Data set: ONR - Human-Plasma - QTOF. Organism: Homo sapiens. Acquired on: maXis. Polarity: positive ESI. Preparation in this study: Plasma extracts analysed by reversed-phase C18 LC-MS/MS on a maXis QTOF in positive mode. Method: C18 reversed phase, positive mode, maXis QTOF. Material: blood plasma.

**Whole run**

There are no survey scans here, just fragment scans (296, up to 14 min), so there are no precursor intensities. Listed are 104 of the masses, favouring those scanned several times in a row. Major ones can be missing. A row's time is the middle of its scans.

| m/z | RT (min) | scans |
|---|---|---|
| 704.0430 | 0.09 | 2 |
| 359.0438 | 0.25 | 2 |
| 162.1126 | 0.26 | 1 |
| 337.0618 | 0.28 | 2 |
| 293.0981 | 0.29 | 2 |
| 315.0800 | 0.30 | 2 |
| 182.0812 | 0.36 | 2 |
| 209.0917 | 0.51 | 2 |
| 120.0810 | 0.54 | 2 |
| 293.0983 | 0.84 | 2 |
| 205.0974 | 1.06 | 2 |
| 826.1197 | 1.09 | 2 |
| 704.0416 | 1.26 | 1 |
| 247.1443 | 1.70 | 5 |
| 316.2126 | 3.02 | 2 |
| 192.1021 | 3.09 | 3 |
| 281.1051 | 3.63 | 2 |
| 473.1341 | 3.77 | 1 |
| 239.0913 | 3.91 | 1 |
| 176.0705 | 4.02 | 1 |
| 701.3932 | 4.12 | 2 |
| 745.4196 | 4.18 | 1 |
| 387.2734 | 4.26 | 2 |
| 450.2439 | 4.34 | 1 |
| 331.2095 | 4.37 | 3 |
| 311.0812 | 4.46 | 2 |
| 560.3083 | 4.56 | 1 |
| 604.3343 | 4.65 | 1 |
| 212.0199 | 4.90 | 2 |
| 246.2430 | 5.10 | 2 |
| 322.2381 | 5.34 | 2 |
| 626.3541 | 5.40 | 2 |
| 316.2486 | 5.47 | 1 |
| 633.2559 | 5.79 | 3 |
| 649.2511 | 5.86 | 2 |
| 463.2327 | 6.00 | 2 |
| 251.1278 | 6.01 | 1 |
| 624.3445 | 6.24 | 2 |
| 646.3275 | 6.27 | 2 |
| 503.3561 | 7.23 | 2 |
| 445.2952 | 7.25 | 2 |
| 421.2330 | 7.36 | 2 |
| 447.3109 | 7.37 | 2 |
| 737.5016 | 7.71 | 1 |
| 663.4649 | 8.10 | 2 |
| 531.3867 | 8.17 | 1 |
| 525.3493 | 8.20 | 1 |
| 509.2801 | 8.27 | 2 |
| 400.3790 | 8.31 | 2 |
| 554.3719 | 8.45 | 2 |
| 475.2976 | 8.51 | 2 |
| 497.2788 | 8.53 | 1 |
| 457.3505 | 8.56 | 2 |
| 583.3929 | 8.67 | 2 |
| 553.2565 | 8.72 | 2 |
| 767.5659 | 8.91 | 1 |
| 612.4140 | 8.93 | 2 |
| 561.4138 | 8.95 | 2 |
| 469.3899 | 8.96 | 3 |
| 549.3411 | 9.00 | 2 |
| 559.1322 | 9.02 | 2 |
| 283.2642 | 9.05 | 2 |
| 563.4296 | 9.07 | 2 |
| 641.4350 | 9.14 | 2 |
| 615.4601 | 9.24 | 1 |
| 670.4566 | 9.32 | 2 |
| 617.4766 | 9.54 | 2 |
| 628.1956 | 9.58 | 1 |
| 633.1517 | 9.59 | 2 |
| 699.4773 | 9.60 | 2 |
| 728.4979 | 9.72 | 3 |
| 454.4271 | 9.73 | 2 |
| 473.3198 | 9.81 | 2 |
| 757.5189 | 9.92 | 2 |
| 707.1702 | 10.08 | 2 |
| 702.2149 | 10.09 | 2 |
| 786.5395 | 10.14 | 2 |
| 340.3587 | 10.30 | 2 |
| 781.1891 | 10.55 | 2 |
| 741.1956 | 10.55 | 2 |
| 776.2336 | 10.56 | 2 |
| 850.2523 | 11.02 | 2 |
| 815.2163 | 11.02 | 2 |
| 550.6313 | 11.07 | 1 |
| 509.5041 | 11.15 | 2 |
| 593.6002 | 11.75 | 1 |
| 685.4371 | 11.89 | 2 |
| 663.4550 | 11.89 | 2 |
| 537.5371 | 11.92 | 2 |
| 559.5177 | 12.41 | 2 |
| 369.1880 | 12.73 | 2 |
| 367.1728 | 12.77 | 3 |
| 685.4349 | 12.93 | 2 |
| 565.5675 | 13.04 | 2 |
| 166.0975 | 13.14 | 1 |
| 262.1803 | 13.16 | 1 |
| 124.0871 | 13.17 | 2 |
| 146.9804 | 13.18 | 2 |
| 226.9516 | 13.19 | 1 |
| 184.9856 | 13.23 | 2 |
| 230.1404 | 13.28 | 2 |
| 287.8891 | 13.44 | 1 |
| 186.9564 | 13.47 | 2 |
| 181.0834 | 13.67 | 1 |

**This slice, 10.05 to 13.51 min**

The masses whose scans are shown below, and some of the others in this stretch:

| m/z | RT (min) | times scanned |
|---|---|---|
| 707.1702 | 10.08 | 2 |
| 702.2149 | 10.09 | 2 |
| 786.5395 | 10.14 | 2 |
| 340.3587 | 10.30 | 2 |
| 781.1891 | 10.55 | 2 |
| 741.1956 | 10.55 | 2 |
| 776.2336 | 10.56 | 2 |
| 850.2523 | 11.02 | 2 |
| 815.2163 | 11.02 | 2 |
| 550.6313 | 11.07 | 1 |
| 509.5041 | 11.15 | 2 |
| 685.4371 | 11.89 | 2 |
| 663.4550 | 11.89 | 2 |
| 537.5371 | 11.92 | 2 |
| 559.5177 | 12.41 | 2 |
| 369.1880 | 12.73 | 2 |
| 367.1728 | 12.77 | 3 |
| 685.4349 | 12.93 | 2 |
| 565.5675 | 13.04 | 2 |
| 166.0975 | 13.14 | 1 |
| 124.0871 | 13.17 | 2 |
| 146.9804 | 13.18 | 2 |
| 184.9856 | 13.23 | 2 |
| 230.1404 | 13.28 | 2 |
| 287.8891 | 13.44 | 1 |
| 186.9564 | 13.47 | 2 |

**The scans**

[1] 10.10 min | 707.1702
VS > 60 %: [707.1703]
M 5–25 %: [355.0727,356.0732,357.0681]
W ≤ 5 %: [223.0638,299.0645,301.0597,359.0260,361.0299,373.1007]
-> Reads as siloxane background ion. This scan alone may not settle the call.

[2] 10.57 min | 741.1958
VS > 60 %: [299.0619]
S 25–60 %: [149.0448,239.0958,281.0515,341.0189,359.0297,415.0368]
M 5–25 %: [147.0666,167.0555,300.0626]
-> Fragments with one fitting formula: 149.0448 C5H9O5+, 147.0666 C7H7N4+. No formula scored well. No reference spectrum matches.

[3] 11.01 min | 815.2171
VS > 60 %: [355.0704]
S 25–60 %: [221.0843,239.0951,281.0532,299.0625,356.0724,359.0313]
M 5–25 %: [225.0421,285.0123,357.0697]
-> No formula scored well. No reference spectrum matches.

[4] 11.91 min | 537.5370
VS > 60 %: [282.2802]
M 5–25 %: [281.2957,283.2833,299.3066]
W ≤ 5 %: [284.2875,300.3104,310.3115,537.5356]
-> [M+H]+ of C34H68N2O2; a weak lead is N-[2-(hexadecanoylamino)ethyl]hexadecanamide, CCCCCCCCCCCCCCCC(=O)NCCNC(=O)CCCCCCCCCCCCCCC or something close to it. Likely class: Fatty Acyls.
Peak assignments:
281.2957 = C18H37N2+
282.2802 = C18H36NO+
299.3066 = C18H39N2O+
537.5356 = precursor

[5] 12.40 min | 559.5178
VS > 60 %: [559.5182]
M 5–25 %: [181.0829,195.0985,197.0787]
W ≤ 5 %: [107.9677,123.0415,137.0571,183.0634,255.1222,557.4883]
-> The ion is C34H68N2NaO2+. Another ion of the same compound would help confirm this.

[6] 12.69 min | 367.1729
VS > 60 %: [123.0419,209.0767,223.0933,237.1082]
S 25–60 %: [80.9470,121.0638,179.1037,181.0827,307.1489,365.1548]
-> Tentative composition C17H28NaO7+. This scan alone may not settle the call.

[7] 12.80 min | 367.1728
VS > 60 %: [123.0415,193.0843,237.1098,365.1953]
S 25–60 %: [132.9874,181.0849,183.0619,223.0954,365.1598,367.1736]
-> Tentative composition C17H28NaO7+. This scan alone may not settle the call.

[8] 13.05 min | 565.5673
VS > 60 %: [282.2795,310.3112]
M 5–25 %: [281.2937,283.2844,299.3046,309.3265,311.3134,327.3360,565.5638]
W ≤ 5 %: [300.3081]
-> [M+H]+ of C36H72N2O2; probably N-[2-(hexadecanoylamino)ethyl]octadecanamide, CCCCCCCCCCCCCCCCCC(=O)NCCNC(=O)CCCCCCCCCCCCCCC or a near isomer. Likely class: Fatty Acyls.
Peak assignments:
282.2795 = C18H36NO+
309.3265 = C20H41N2+
310.3112 = C20H40NO+
565.5638 = precursor

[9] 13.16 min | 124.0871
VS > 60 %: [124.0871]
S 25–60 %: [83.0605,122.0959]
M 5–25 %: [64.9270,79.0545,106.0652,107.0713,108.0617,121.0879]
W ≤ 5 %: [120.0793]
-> Tentative composition C6H10N3+.

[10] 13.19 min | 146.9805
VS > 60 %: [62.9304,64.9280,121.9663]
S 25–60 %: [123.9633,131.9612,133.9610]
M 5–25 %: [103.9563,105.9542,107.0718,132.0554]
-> Reads as inorganic or metal-containing ion.

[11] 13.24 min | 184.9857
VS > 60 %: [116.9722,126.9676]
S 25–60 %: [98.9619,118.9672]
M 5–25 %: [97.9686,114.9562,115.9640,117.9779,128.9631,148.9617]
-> Reads as inorganic or metal-containing ion.

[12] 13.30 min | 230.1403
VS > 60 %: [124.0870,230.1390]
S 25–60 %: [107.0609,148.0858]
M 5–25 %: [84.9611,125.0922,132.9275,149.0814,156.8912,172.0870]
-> Tentative composition C12H16N5+. This scan alone may not settle the call.
Peak assignments:
107.0609 = C6H7N2+ loss of C6H9N3
124.0870 = C6H10N3+ loss of C6H6N2
149.0814 = C7H9N4+ loss of C5H7N
172.0870 = C10H10N3+ loss of C2H6N2
230.1390 = precursor

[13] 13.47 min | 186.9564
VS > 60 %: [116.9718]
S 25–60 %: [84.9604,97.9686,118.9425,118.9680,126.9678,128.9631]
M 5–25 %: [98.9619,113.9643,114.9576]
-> Reads as inorganic or metal-containing ion.

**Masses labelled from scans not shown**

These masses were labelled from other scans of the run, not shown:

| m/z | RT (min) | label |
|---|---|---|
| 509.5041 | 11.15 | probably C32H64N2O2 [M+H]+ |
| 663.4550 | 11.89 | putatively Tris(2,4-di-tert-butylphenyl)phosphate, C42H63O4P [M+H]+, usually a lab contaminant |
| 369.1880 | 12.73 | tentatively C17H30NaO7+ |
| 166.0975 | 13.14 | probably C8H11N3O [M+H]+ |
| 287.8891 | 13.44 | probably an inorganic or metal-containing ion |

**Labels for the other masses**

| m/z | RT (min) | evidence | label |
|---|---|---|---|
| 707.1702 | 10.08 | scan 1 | probably a siloxane background ion |
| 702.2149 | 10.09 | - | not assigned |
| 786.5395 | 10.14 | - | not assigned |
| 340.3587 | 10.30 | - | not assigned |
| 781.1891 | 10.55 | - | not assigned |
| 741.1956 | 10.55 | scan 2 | not assigned |
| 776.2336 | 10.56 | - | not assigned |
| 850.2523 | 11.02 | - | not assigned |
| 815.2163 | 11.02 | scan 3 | not assigned |
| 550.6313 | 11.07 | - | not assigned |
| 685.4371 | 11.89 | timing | probably [M+Na]+ of the molecule that gives 663.4550 (putatively Tris(2,4-di-tert-butylphenyl)phosphate), usually a lab contaminant |
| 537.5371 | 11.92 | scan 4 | tentatively N-[2-(hexadecanoylamino)ethyl]hexadecanamide or an isomer, C34H68N2O2 [M+H]+, usually a lab contaminant |
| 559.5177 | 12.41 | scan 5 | probably C34H68N2NaO2+ |
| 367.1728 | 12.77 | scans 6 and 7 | tentatively C17H28NaO7+ |
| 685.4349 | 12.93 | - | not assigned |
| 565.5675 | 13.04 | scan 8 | likely N-[2-(hexadecanoylamino)ethyl]octadecanamide or an isomer, C36H72N2O2 [M+H]+, usually a lab contaminant |
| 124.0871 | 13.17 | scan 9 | tentatively C6H10N3+ |
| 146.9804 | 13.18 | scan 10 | probably an inorganic or metal-containing ion |
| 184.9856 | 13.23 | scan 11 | probably an inorganic or metal-containing ion |
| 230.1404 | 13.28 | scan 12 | tentatively C12H16N5+ |
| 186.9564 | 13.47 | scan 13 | probably an inorganic or metal-containing ion |

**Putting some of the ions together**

- At 11.89 min, 2 masses probably come from one molecule, putatively Tris(2,4-di-tert-butylphenyl)phosphate (C42H63O4P), usually a lab contaminant: 663.4550 [M+H]+ and 685.4371 [M+Na]+.